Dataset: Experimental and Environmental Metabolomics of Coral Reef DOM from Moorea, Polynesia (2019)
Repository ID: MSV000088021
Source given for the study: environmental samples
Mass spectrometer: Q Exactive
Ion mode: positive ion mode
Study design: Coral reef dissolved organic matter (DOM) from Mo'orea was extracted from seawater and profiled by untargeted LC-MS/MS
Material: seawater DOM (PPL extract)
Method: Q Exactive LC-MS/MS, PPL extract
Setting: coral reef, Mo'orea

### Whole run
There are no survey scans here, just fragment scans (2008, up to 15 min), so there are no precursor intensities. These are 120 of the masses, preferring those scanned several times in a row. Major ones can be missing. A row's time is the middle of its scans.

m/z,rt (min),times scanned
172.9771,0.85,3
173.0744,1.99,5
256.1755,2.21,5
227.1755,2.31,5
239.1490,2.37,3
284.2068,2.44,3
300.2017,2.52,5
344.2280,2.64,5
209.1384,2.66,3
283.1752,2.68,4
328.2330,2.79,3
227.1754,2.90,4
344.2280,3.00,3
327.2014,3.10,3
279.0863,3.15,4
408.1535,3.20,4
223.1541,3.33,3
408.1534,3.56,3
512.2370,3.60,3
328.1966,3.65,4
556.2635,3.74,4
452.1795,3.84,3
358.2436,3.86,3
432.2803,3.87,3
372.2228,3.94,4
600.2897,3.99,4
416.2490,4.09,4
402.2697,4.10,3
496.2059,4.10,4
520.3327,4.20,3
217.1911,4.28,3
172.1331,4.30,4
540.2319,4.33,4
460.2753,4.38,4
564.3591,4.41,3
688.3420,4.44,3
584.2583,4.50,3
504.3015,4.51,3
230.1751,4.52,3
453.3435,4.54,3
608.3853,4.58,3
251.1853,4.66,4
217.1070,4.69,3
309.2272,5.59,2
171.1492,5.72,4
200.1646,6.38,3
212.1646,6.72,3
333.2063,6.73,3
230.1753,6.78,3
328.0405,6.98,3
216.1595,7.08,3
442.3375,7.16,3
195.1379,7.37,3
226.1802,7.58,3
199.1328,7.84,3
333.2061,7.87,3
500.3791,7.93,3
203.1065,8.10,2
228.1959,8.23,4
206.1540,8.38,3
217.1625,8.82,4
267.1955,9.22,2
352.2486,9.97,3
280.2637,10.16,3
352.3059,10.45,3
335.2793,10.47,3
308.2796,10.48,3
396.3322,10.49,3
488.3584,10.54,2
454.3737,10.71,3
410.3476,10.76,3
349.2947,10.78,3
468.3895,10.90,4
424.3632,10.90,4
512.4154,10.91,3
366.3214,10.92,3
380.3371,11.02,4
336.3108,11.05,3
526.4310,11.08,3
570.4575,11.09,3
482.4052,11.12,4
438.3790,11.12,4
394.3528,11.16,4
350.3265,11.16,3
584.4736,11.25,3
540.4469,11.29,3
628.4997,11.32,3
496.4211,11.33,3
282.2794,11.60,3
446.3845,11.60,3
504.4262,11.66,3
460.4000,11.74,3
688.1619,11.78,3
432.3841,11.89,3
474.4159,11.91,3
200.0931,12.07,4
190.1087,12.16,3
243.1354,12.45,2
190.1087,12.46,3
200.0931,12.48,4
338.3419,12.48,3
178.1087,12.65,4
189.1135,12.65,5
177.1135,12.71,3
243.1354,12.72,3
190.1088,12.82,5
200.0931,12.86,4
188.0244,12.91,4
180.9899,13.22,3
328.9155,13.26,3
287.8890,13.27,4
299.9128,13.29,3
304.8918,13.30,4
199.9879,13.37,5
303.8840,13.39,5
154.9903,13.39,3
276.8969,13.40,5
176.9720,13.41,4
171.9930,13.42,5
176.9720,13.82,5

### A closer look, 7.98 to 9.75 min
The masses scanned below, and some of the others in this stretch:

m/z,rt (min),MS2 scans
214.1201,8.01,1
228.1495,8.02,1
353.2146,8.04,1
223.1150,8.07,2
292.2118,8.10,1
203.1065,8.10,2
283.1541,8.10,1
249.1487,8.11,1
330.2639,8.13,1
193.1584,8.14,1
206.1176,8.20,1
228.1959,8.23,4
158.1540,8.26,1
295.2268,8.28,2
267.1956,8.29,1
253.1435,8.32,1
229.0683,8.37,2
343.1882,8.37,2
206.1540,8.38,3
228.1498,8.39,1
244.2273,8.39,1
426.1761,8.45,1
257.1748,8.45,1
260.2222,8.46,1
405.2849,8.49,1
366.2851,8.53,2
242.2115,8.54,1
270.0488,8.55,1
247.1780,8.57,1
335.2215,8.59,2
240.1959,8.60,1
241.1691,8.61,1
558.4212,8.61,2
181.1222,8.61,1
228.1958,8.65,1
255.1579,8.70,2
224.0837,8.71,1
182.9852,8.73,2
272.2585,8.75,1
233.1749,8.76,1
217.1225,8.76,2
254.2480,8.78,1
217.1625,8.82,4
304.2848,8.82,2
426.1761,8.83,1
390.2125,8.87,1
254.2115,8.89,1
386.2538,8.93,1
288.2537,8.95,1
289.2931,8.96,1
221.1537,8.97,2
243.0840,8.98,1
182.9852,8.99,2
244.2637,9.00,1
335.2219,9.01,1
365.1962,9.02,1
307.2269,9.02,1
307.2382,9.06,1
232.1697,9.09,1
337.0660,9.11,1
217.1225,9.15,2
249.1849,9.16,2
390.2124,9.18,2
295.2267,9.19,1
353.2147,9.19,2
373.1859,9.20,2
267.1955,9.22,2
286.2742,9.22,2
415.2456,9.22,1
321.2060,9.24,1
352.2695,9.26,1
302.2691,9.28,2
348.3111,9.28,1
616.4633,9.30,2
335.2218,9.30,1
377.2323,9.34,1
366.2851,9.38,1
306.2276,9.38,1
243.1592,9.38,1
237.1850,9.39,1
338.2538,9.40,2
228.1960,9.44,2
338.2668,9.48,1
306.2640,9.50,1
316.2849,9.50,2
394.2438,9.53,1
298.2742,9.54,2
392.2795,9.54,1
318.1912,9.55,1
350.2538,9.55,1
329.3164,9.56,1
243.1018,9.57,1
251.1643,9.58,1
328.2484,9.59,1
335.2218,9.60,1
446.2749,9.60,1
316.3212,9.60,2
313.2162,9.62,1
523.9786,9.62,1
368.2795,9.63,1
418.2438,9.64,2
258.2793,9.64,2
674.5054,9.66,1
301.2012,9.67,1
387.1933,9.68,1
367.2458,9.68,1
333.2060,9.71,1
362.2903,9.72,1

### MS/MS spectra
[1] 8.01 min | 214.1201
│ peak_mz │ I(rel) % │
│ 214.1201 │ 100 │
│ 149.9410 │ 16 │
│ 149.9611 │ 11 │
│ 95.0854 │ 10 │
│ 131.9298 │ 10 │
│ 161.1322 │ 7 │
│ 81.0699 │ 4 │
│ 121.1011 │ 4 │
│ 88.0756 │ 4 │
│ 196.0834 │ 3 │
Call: Best ion formula, uncertain: C12H17NNaO+. This scan alone may not settle the call.

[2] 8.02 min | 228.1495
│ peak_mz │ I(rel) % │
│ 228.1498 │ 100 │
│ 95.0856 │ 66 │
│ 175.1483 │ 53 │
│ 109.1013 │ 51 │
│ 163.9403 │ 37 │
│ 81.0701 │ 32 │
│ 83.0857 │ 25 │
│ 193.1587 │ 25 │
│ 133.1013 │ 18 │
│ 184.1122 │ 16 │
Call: Best ion formula, uncertain: C14H18N3+. Estimated probability 0.76.
Peak assignments: 81.0701 C6H9+; 83.0857 C6H11+; 95.0856 C7H11+; 109.1013 C8H13+; 133.1013 C10H13+ (C4H5N3 lost); 184.1122 C13H14N+ (CH4N2 lost); 228.1498 precursor

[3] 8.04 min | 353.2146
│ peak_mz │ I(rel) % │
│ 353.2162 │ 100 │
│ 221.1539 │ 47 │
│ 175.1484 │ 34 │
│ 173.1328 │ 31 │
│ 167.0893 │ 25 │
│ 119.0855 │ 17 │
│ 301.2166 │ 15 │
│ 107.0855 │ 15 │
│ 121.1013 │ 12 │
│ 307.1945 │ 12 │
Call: C20H33O3S+; most likely C20H32O3S as [M+H]+. No structure assigned. Estimated probability 0.93.
Peak assignments: 107.0855 C8H11+; 119.0855 C9H11+; 121.1013 C9H13+; 167.0893 C10H15S+; 173.1328 C13H17+; 175.1484 C13H19+; 221.1539 C14H21O2+; 301.2166 C20H29O2+; 353.2162 precursor

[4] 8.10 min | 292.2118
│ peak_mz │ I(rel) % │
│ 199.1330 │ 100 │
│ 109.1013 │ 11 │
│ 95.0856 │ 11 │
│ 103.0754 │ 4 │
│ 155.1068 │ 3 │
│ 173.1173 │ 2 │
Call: The ion is C14H30NO5+. Estimated probability 0.97.
Peak assignments: 95.0856 C7H11+; 103.0754 C5H11O2+; 109.1013 C8H13+; 199.1330 C11H19O3+

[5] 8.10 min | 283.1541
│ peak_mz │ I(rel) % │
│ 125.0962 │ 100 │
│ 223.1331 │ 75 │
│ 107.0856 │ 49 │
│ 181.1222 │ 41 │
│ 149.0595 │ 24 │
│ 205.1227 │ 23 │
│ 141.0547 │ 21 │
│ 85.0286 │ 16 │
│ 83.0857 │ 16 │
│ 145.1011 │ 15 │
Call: C15H23O5+; most likely C15H22O5 as [M+H]+. No structure assigned. Estimated probability 0.88.
Peak assignments: 83.0857 C6H11+; 85.0286 C4H5O2+; 107.0856 C8H11+; 125.0962 C8H13O+; 141.0547 C7H9O3+; 145.1011 C11H13+; 149.0595 C9H9O2+; 181.1222 C11H17O2+; 205.1227 C13H17O2+ (C2H6O3 lost); 223.1331 C13H19O3+ (C2H4O2 lost)

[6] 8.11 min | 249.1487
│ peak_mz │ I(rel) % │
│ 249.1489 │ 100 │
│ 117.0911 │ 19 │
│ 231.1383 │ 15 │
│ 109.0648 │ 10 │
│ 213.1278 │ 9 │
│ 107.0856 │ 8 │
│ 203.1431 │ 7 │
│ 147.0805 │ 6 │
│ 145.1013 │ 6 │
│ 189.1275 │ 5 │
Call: C15H21O3+; most likely C15H20O3 as [M+H]+. No structure assigned. Estimated probability 0.76. Likely class: Prenol lipids.
Peak assignments: 107.0856 C8H11+; 109.0648 C7H9O+; 117.0911 C6H13O2+; 145.1013 C11H13+; 147.0805 C10H11O+; 189.1275 C13H17O+ (C2H4O2 lost); 203.1431 C14H19O+ (CH2O2 lost); 213.1278 C15H17O+ (2 H2O lost); 231.1383 C15H19O2+ (H2O lost); 249.1489 precursor

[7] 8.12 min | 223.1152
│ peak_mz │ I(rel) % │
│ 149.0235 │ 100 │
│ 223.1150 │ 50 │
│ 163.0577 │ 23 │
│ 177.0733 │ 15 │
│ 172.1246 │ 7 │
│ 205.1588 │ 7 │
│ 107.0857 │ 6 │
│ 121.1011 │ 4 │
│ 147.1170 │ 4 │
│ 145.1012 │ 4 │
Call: The ion is C13H19OS+. This scan alone may not settle the call. Much of the strong signal is not assigned to this ion.

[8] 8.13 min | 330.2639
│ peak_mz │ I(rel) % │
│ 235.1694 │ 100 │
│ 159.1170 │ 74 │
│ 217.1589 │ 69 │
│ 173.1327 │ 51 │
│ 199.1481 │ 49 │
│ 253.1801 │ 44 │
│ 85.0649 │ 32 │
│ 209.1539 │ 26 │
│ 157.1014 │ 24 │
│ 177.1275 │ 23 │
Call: C18H36NO4+; most likely C18H32O4 as [M+NH4]+. No structure assigned. Estimated probability 0.90.
Peak assignments: 85.0649 C5H9O+; 157.1014 C12H13+; 159.1170 C12H15+; 173.1327 C13H17+; 177.1275 C12H17O+; 199.1481 C15H19+; 217.1589 C15H21O+; 235.1694 C15H23O2+; 253.1801 C15H25O3+

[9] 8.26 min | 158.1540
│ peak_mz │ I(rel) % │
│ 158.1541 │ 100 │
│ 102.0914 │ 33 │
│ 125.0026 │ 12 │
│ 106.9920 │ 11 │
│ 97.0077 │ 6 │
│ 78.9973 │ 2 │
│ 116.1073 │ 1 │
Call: C9H20NO+; most likely C9H19NO as [M+H]+. No structure assigned. Estimated probability 0.82.
Peak assignments: 102.0914 C5H12NO+ (C4H8 lost); 158.1541 precursor

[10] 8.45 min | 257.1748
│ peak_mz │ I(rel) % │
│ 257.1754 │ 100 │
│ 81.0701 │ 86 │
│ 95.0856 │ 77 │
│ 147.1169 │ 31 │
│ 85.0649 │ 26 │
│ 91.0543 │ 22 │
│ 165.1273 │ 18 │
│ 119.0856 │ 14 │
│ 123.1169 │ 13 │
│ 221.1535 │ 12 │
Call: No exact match. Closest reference: FA 12:2;O2 ([M+H]+ 229.1434), shifted by +28.0313 (+C2H4). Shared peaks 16, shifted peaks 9. Formula C14H24O4, [M+H]+. Treat the relationship as a lead only.
Peak assignments: 81.0701 C6H9+; 85.0649 C5H9O+; 91.0543 C7H7+; 95.0856 C7H11+; 119.0856 C9H11+; 123.1169 C9H15+; 147.1169 C11H15+; 165.1273 C11H17O+ (C3H8O3 lost); 221.1535 C14H21O2+ (2 H2O lost); 257.1754 precursor

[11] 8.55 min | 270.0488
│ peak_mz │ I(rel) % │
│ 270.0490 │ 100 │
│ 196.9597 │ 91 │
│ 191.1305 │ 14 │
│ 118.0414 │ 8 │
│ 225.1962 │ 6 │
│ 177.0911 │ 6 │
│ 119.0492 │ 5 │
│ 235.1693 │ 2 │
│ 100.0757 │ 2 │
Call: C12H17BrNO+; most likely C12H16BrNO as [M+H]+. No structure assigned. Estimated probability 1.00.
Possible structures for C12H16BrNO [M+H]+ (probability): 4-(bromomethyl)-N,N-diethylbenzamide, CCN(CC)C(=O)c1ccc(CBr)cc1, p=0.45; not listed, p=0.55
Peak assignments: 119.0492 C8H7O+; 191.1305 C12H17NO+•; 196.9597 C8H6BrO+ (C4H11N lost); 270.0490 precursor

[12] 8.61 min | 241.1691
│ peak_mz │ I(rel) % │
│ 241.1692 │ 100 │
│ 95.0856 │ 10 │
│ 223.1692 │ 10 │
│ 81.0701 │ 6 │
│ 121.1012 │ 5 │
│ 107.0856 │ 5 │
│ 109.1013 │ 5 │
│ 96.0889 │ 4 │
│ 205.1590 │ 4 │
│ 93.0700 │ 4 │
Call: By mass alone: 121.1012 C9H13+, 109.1013 C8H13+, 107.0856 C8H11+, 95.0856 C7H11+, 93.0700 C7H9+, 81.0701 C6H9+. Formula: undetermined. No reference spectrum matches.

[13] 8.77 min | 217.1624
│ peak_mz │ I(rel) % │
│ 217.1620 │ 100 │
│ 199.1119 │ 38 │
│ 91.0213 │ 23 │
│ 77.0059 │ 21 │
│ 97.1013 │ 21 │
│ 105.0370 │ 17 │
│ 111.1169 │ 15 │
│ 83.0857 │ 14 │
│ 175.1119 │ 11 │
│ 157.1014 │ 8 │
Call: C12H25OS+; most likely C12H24OS as [M+H]+. No structure assigned. This scan alone may not settle the call. Estimated probability 0.85.
Peak assignments: 77.0059 C2H5OS+; 83.0857 C6H11+; 91.0213 C3H7OS+; 97.1013 C7H13+; 105.0370 C4H9OS+; 111.1169 C8H15+; 217.1620 precursor

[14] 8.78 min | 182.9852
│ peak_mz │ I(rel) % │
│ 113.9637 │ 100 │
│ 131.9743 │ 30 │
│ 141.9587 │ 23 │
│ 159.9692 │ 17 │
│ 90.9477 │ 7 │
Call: Reads as inorganic or metal-containing ion. Estimated probability 0.80.

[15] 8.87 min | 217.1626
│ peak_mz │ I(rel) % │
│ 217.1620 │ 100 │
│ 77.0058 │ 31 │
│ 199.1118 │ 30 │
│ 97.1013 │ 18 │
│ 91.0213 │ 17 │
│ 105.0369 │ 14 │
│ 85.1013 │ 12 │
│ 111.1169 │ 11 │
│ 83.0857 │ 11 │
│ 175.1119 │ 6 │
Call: C12H25OS+; most likely C12H24OS as [M+H]+. No structure assigned. This scan alone may not settle the call. Estimated probability 0.80.
Peak assignments: 77.0058 C2H5OS+; 83.0857 C6H11+; 85.1013 C6H13+; 91.0213 C3H7OS+; 97.1013 C7H13+; 105.0369 C4H9OS+; 111.1169 C8H15+; 217.1620 precursor

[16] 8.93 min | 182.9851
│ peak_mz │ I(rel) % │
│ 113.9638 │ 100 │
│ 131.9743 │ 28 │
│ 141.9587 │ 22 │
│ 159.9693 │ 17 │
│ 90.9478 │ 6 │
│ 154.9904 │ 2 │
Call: Reads as inorganic or metal-containing ion. Estimated probability 0.80.

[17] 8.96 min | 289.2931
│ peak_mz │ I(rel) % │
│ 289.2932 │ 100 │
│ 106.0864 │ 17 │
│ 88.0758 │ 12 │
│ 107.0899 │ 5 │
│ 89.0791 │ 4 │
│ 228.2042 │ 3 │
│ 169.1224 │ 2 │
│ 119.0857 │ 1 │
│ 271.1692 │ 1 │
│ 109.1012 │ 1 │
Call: Best ion formula, uncertain: C17H38NO2+. What was isolated is the M+1 isotope of that ion. Estimated probability 0.89.

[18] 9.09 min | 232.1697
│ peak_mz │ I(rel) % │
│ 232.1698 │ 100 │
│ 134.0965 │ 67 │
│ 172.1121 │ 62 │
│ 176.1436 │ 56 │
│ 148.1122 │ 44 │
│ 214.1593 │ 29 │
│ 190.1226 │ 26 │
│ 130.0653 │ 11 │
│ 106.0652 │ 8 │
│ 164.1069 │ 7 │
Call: C15H22NO+; most likely C15H21NO as [M+H]+. No structure assigned. Estimated probability 0.88.
Peak assignments: 106.0652 C7H8N+; 130.0653 C9H8N+; 134.0965 C9H12N+ (C6H10O lost); 148.1122 C10H14N+ (C5H8O lost); 164.1069 C10H14NO+ (C5H8 lost); 172.1121 C12H14N+ (C3H8O lost); 176.1436 C12H18N+ (C3H4O lost); 190.1226 C12H16NO+ (C3H6 lost); 214.1593 C15H20N+ (H2O lost); 232.1698 precursor

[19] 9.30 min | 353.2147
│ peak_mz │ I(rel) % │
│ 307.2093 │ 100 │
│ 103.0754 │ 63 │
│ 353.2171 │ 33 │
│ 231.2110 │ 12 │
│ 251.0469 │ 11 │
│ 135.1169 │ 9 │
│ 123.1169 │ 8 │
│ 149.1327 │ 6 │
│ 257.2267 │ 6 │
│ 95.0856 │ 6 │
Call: C20H33O3S+; most likely C20H32O3S as [M+H]+. No structure assigned. Estimated probability 0.85.
Peak assignments: 95.0856 C7H11+; 103.0754 C5H11O2+; 123.1169 C9H15+; 135.1169 C10H15+; 149.1327 C11H17+; 231.2110 C17H27+; 257.2267 C19H29+ (CH4O3S lost); 307.2093 C19H31OS+ (CH2O2 lost); 353.2171 precursor

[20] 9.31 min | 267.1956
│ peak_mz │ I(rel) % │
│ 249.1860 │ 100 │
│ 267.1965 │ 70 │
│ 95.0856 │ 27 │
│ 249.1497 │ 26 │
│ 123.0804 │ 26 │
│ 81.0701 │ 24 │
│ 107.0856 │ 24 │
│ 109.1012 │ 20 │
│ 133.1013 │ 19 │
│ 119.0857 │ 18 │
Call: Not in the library, but it fragments like b-Caryophyllene oxide (C=C1CCC2OC2(C)CCC2C1CC2(C)C) offset by +46.0055 = +CH2O2. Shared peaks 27, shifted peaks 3. Likely C16H26O3, observed as [M+H]+. The formula is firmer than the structure.
Peak assignments: 81.0701 C6H9+; 95.0856 C7H11+; 107.0856 C8H11+; 109.1012 C8H13+; 119.0857 C9H11+; 123.0804 C8H11O+; 133.1013 C10H13+; 249.1860 C16H25O2+ (H2O lost); 267.1965 precursor

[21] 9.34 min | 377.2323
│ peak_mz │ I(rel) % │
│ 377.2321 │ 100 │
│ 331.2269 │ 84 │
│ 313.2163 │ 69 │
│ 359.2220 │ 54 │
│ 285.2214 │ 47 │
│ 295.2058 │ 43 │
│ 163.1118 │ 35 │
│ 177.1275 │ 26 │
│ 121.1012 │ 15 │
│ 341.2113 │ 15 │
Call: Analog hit: a known compound | C=CC1(C)CC(O)C2(CCC3C(C)(C(=O)O)CCCC3(C)C2=O)C1 | [M+H]+ | delta +42.0106 | +C2H2O. (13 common, 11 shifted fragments) Formula C22H32O5, [M+H]+. The link is tentative.
Peak assignments: 121.1012 C9H13+; 163.1118 C11H15O+; 177.1275 C12H17O+; 285.2214 C20H29O+ (C2H4O4 lost); 295.2058 C21H27O+; 313.2163 C21H29O2+ (CH2O2 + H2O lost); 331.2269 C21H31O3+ (CH2O2 lost); 341.2113 C22H29O3+ (2 H2O lost); 359.2220 C22H31O4+ (H2O lost); 377.2321 precursor

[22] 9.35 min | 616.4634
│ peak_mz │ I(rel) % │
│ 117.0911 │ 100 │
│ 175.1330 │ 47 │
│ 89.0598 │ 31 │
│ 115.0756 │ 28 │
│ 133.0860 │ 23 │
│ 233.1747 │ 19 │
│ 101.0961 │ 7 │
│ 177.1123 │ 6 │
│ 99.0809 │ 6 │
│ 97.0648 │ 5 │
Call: [M+NH4]+ of C30H62O11; probably PPG (10), CC(O)COC(C)COC(C)COC(C)COC(C)COC(C)COC(C)COC(C)COC(C)COC(C)CO or a near isomer. Estimated probability 0.88.
Possible structures for C30H62O11 [M+NH4]+ (probability): PPG (10), CC(O)COC(C)COC(C)COC(C)COC(C)COC(C)COC(C)COC(C)COC(C)COC(C)CO, p=0.47; CC(O)COC(C)COC(C)COC(C)COC(C)COCC(C)OCC(C)OCC(C)OCC(C)OCC(C)O, p=0.05; not listed, p=0.48
Peak assignments: 89.0598 C4H9O2+; 97.0648 C6H9O+; 99.0809 C6H11O+; 101.0961 C6H13O+; 115.0756 C6H11O2+; 117.0911 C6H13O2+; 133.0860 C6H13O3+; 175.1330 C9H19O3+; 177.1123 C8H17O4+; 233.1747 C12H25O4+

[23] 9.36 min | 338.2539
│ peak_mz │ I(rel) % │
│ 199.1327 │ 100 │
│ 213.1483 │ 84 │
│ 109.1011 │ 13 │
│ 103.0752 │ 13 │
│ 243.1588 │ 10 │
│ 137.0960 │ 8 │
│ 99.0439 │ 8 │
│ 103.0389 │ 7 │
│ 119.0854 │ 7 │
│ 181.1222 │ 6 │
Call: C16H36NO6+; most likely C16H32O6 as [M+NH4]+. No structure assigned. Much of the strong signal is not assigned to this ion.

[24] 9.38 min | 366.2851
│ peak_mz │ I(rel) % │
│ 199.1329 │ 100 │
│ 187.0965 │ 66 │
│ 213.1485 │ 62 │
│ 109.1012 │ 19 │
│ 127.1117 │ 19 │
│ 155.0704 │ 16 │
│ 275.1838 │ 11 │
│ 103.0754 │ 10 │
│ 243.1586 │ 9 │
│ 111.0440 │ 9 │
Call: Best ion formula, uncertain: C18H40NO6+. This ion alone may not settle the call. Estimated probability 0.82.
Peak assignments: 103.0754 C5H11O2+; 109.1012 C8H13+; 111.0440 C6H7O2+; 127.1117 C8H15O+; 155.0704 C8H11O3+; 187.0965 C9H15O4+; 199.1329 C11H19O3+

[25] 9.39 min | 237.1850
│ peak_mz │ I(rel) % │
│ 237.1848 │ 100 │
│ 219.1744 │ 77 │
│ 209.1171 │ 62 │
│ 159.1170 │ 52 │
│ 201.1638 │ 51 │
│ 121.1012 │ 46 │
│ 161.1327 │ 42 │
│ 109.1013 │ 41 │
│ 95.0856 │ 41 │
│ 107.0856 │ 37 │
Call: C15H25O2+; most likely C15H24O2 as [M+H]+. No structure assigned. Estimated probability 0.84.
Peak assignments: 95.0856 C7H11+; 107.0856 C8H11+; 109.1013 C8H13+; 121.1012 C9H13+; 159.1170 C12H15+; 161.1327 C12H17+ (C3H8O2 lost); 201.1638 C15H21+ (2 H2O lost); 219.1744 C15H23O+ (H2O lost); 237.1848 precursor

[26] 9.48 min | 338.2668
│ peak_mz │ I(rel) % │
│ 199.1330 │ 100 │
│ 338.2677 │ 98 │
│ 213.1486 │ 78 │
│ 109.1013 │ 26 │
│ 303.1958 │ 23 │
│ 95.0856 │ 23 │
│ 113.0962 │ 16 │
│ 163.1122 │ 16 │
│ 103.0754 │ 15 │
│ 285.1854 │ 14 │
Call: The ion is C18H37NNaO3+. This ion alone may not settle the call. Estimated probability 0.96.
Peak assignments: 95.0856 C7H11+; 103.0754 C5H11O2+; 109.1013 C8H13+; 113.0962 C7H13O+; 163.1122 C11H15O+; 199.1330 C11H19O3+; 213.1486 C12H21O3+; 338.2677 precursor

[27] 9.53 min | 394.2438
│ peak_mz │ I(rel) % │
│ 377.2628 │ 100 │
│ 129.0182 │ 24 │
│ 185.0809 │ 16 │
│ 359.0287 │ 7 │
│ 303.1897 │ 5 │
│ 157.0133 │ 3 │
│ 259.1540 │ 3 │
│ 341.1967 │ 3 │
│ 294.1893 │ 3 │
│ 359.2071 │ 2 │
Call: The ion is C18H36NO8+. This scan alone may not settle the call. Much of the strong signal is not assigned to this ion.

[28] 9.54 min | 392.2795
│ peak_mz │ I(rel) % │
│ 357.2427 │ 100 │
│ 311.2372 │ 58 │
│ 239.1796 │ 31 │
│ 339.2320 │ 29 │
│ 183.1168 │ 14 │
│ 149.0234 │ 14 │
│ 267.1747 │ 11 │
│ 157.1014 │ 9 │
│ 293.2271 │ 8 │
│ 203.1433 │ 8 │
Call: C23H38NO4+; most likely C23H34O4 as [M+NH4]+. No structure assigned. Estimated probability 0.99.
Peak assignments: 149.0234 C8H5O3+; 157.1014 C12H13+; 183.1168 C14H15+; 203.1433 C14H19O+; 293.2271 C22H29+; 311.2372 C22H31O+; 339.2320 C23H31O2+ (2 H2O + NH3 lost); 357.2427 C23H33O3+ (H2O + NH3 lost)

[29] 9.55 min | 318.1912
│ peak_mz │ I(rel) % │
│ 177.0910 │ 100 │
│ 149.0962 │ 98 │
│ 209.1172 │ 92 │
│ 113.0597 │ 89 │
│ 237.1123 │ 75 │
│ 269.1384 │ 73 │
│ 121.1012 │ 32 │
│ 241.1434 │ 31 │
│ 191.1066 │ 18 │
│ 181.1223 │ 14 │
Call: C15H28NO6+; most likely C15H24O6 as [M+NH4]+. No structure assigned. Estimated probability 1.00.
Peak assignments: 113.0597 C6H9O2+; 121.1012 C9H13+; 149.0962 C10H13O+; 181.1223 C11H17O2+; 191.1066 C12H15O2+; 209.1172 C12H17O3+; 237.1123 C13H17O4+; 241.1434 C13H21O4+ (C2H7NO2 lost); 269.1384 C14H21O5+

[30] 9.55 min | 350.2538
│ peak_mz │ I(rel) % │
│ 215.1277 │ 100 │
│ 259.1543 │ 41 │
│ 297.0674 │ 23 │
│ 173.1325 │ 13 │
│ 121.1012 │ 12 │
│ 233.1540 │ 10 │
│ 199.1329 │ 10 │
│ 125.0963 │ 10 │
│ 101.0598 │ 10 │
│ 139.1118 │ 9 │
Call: The ion is C17H36NO6+. This scan alone may not settle the call. Much of the strong signal is not assigned to this ion.

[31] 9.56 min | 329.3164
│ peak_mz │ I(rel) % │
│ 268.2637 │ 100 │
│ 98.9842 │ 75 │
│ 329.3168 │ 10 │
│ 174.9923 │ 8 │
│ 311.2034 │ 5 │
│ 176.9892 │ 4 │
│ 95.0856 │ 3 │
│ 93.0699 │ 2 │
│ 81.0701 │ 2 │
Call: [M+H]+ of C19H40N2O2; a weak lead is N,N-dimethyl-3-(tetradecanoylamino)propan-1-amine oxide, CCCCCCCCCCCCCC(=O)NCCC[N+](C)(C)[O-] or something close to it. Estimated probability 0.70.
Peak assignments: 268.2637 C17H34NO+ (C2H7NO lost); 329.3168 precursor

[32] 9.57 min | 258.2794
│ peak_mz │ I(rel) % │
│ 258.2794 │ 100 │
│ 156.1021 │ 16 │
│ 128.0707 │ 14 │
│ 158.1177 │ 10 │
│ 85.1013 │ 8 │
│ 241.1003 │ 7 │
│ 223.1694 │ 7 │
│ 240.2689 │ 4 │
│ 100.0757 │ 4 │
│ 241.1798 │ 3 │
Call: Best ion formula, uncertain: C16H36NO+. This scan alone may not settle the call.

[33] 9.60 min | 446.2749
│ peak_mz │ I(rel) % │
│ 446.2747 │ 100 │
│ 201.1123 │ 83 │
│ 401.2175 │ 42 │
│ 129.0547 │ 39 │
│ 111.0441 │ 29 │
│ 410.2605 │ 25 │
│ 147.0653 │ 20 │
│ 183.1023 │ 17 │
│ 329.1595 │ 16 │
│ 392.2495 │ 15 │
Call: Best ion formula, uncertain: C22H40NO8+. Estimated probability 0.72.
Peak assignments: 111.0441 C6H7O2+; 129.0547 C6H9O3+; 147.0653 C6H11O4+; 183.1023 C10H15O3+; 201.1123 C10H17O4+; 329.1595 C16H25O7+; 401.2175 C20H33O8+ (C2H7N lost); 446.2747 precursor

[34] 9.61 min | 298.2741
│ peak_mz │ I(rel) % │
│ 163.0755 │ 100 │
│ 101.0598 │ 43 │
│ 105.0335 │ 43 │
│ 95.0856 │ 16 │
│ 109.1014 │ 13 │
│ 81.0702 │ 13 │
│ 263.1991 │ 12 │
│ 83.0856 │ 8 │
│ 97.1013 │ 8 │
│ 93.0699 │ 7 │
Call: The ion is C18H36NO2+.

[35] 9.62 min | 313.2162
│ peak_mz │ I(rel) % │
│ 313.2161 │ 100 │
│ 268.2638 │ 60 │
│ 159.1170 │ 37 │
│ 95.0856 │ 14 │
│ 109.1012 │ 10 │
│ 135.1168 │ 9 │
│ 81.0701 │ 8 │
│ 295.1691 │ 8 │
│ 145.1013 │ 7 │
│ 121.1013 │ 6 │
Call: The ion is C21H29O2+. Estimated probability 0.91.
Peak assignments: 81.0701 C6H9+; 95.0856 C7H11+; 109.1012 C8H13+; 121.1013 C9H13+; 135.1168 C10H15+; 145.1013 C11H13+; 159.1170 C12H15+; 313.2161 precursor

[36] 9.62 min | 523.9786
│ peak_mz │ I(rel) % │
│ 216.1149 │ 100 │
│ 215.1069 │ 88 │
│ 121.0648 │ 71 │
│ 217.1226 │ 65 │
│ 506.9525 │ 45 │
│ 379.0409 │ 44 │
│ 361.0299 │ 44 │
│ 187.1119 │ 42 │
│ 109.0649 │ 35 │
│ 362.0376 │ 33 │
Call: Neutral losses: NH3 to 506.9525. By mass alone: 121.0648 C8H9O+, 109.0649 C7H9O+. Ranked ion formulas (unconfirmed): C16H19BrN3O8S2+ 0.26. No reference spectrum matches.

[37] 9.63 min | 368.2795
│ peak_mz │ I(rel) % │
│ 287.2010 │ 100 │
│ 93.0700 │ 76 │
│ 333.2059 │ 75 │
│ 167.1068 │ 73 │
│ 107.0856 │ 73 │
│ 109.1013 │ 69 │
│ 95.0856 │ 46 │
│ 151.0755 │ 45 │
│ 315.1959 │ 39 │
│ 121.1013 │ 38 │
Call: C21H38NO4+; most likely C21H34O4 as [M+NH4]+. No structure assigned. Estimated probability 0.88.
Peak assignments: 93.0700 C7H9+; 95.0856 C7H11+; 107.0856 C8H11+; 109.1013 C8H13+; 121.1013 C9H13+; 151.0755 C9H11O2+; 167.1068 C10H15O2+; 287.2010 C19H27O2+

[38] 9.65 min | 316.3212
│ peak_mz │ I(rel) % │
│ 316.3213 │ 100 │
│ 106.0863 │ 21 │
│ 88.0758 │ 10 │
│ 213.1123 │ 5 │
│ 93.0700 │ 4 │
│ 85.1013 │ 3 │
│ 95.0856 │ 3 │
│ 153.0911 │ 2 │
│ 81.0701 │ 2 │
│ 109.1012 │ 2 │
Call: Best ion formula, uncertain: C19H42NO2+. This scan alone may not settle the call. Estimated probability 0.83.
Possible structures (probability): 2-[2-hydroxyethyl(pentadecyl)amino]ethanol, CCCCCCCCCCCCCCCN(CCO)CCO as [M+H]+, p=0.09; FA 19:0, CCCCCCCCCCCCCCCCCCC(=O)O as [M+NH4]+, p=0.07; not listed, p=0.84
Peak assignments: 81.0701 C6H9+; 85.1013 C6H13+; 88.0758 C4H10NO+; 93.0700 C7H9+; 95.0856 C7H11+; 106.0863 C4H12NO2+; 109.1012 C8H13+; 316.3213 precursor

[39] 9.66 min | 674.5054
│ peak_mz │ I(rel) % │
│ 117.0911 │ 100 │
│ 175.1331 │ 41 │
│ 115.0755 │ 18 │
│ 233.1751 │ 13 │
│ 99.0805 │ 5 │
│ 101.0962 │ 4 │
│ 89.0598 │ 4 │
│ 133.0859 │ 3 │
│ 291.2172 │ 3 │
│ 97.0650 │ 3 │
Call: Likely PPG (11), CC(O)COC(C)COC(C)COC(C)COC(C)COC(C)COC(C)COC(C)COC(C)COC(C)COC(C)CO (C33H68O12, [M+NH4]+). Estimated probability 0.71.
Possible structures for C33H68O12 [M+NH4]+ (probability): PPG (11), CC(O)COC(C)COC(C)COC(C)COC(C)COC(C)COC(C)COC(C)COC(C)COC(C)COC(C)CO, p=0.71; not listed, p=0.29
Peak assignments: 99.0805 C6H11O+; 101.0962 C6H13O+; 115.0755 C6H11O2+; 117.0911 C6H13O2+; 175.1331 C9H19O3+; 233.1751 C12H25O4+

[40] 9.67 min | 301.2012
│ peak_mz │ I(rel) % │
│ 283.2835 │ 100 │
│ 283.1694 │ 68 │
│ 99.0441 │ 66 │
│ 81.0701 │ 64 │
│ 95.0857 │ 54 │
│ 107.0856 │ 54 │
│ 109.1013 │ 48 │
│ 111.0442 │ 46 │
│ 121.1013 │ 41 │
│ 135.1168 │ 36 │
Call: Best ion formula, uncertain: C16H29O5+. Estimated probability 0.82.
Peak assignments: 81.0701 C6H9+; 95.0857 C7H11+; 99.0441 C5H7O2+; 107.0856 C8H11+; 109.1013 C8H13+; 111.0442 C6H7O2+; 121.1013 C9H13+; 135.1168 C10H15+

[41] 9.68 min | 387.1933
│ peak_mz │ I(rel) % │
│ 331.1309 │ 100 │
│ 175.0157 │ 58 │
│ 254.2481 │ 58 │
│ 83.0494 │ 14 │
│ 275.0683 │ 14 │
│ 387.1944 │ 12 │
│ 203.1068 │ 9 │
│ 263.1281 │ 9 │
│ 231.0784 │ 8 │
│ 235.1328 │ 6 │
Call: C21H27N2O5+; most likely C21H26N2O5 as [M+H]+. No structure assigned.

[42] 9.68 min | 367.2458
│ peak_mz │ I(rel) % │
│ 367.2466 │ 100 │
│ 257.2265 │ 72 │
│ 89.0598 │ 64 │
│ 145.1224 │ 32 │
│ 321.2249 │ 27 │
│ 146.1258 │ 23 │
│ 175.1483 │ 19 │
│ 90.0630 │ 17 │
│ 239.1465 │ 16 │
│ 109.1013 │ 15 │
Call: The ion is C19H36NaO5+. This ion alone may not settle the call.

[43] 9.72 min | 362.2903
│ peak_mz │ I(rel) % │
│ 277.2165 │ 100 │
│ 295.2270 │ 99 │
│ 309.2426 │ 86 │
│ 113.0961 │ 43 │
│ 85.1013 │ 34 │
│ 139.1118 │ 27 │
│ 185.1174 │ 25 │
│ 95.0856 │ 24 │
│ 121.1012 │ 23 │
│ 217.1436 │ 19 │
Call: Tentatively the lipid FA 18:1;O3 methyl ester (C19H36O5, [M+NH4]+). Estimated probability 0.56.
Peak assignments: 85.1013 C6H13+; 95.0856 C7H11+; 113.0961 C7H13O+; 121.1012 C9H13+; 139.1118 C9H15O+; 185.1174 C10H17O3+; 217.1436 C11H21O4+; 277.2165 C18H29O2+; 295.2270 C18H31O3+; 309.2426 C19H33O3+ (2 H2O + NH3 lost)

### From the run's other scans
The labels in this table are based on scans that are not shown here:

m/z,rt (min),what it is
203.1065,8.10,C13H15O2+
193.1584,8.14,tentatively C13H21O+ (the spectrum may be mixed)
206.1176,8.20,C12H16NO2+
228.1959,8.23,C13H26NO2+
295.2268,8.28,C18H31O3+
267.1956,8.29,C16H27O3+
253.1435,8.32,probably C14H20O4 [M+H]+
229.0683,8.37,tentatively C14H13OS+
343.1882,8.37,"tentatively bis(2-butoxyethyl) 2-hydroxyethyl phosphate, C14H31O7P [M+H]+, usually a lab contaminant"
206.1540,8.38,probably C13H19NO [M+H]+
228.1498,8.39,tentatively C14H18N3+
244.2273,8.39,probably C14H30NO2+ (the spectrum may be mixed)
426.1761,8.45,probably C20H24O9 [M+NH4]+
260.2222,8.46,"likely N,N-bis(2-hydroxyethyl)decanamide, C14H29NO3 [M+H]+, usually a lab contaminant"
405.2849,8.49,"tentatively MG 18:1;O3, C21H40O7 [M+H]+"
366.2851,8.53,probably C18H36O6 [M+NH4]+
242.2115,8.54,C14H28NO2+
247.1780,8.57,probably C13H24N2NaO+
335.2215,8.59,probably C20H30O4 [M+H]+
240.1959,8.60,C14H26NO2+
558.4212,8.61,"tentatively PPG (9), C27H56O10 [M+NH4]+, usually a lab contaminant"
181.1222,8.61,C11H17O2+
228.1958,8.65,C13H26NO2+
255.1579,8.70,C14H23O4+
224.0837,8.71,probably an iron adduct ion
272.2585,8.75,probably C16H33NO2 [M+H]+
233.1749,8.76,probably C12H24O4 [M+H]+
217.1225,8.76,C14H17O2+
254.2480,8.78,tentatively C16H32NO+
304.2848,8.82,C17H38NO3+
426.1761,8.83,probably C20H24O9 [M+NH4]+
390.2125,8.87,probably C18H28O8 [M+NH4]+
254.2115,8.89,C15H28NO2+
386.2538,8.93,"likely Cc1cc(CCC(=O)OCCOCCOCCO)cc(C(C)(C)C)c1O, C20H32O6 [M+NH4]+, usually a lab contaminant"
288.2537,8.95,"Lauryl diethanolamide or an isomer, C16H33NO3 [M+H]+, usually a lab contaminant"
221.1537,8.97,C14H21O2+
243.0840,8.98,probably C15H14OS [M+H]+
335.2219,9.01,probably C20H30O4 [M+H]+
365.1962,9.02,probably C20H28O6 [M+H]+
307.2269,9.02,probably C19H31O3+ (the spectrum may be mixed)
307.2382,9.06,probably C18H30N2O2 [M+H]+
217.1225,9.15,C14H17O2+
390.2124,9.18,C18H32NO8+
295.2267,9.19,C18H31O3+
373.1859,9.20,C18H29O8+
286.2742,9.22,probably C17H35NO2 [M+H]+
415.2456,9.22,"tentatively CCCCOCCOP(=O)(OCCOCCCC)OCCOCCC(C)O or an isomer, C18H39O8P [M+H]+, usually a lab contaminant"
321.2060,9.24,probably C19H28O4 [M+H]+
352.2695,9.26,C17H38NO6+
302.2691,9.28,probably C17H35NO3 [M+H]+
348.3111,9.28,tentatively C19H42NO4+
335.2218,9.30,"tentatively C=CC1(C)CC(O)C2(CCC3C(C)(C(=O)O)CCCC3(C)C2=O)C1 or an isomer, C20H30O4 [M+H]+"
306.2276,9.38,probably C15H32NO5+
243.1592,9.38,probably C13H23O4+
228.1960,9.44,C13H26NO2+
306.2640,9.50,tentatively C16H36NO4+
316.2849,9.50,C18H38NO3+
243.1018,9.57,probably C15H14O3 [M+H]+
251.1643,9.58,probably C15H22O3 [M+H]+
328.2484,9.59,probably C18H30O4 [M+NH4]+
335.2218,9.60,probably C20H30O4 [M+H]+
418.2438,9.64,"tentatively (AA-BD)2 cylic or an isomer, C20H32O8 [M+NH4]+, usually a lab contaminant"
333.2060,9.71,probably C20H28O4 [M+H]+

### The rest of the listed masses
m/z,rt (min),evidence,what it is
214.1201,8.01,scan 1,tentatively C12H17NNaO+
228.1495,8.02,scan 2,tentatively C14H18N3+
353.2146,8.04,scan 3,probably C20H32O3S [M+H]+
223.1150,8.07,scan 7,probably C13H19OS+ (the spectrum may be mixed)
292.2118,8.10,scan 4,C14H30NO5+
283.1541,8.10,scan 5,probably C15H22O5 [M+H]+
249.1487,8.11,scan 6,probably C15H20O3 [M+H]+
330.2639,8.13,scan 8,probably C18H32O4 [M+NH4]+
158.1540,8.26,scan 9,probably C9H19NO [M+H]+
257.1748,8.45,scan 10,probably C14H24O4 [M+H]+
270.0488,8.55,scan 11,probably C12H16BrNO [M+H]+
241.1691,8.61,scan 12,not assigned
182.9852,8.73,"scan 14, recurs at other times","probably an inorganic or metal-containing ion (perhaps background, or a peak's tail)"
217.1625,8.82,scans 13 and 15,probably C12H24OS [M+H]+
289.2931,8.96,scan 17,perhaps an isotope peak of C17H38NO2+
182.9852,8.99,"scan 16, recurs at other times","probably an inorganic or metal-containing ion (perhaps background, or a peak's tail)"
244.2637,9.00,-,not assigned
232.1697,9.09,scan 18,probably C15H21NO [M+H]+
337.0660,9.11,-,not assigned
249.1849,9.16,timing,probably [M+H-H2O]+ of the molecule that gives 267.1955 (C16H26O3)
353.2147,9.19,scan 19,probably C20H32O3S [M+H]+
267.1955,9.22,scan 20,probably C16H26O3 [M+H]+
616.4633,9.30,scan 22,"likely PPG (10) or an isomer, C30H62O11 [M+NH4]+, usually a lab contaminant"
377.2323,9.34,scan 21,probably C22H32O5 [M+H]+
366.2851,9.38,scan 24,tentatively C18H40NO6+
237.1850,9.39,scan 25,probably C15H24O2 [M+H]+
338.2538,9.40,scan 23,probably C16H32O6 [M+NH4]+ (the spectrum may be mixed)
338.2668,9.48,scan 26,probably C18H37NNaO3+
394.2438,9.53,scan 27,probably C18H36NO8+ (the spectrum may be mixed)
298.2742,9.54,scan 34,probably C18H36NO2+
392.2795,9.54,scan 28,probably C23H34O4 [M+NH4]+
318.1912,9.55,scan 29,probably C15H24O6 [M+NH4]+
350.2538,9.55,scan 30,probably C17H36NO6+ (the spectrum may be mixed)
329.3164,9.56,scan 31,"tentatively N,N-dimethyl-3-(tetradecanoylamino)propan-1-amine oxide or an isomer, C19H40N2O2 [M+H]+, usually a lab contaminant"
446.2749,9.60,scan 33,tentatively C22H40NO8+
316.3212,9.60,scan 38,tentatively C19H42NO2+
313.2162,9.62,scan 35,C21H29O2+
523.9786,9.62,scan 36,not assigned
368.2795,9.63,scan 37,probably C21H34O4 [M+NH4]+
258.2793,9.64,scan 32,tentatively C16H36NO+
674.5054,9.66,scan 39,"likely PPG (11), C33H68O12 [M+NH4]+, usually a lab contaminant"
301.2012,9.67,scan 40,tentatively C16H29O5+
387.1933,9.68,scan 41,probably C21H26N2O5 [M+H]+
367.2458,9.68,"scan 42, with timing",probably [M+Na]+ of the molecule that gives 362.2903 (tentatively FA 18:1;O3 methyl ester)
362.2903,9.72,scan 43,"tentatively FA 18:1;O3 methyl ester, C19H36O5 [M+NH4]+"

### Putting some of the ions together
- At 9.22 min, 2 masses probably come from one molecule, C16H26O3: 267.1955 [M+H]+ and 249.1849 [M+H-H2O]+.
- At 9.72 min, 2 masses probably come from one molecule, tentatively FA 18:1;O3 methyl ester (C19H36O5): 362.2903 [M+NH4]+ and 367.2458 [M+Na]+.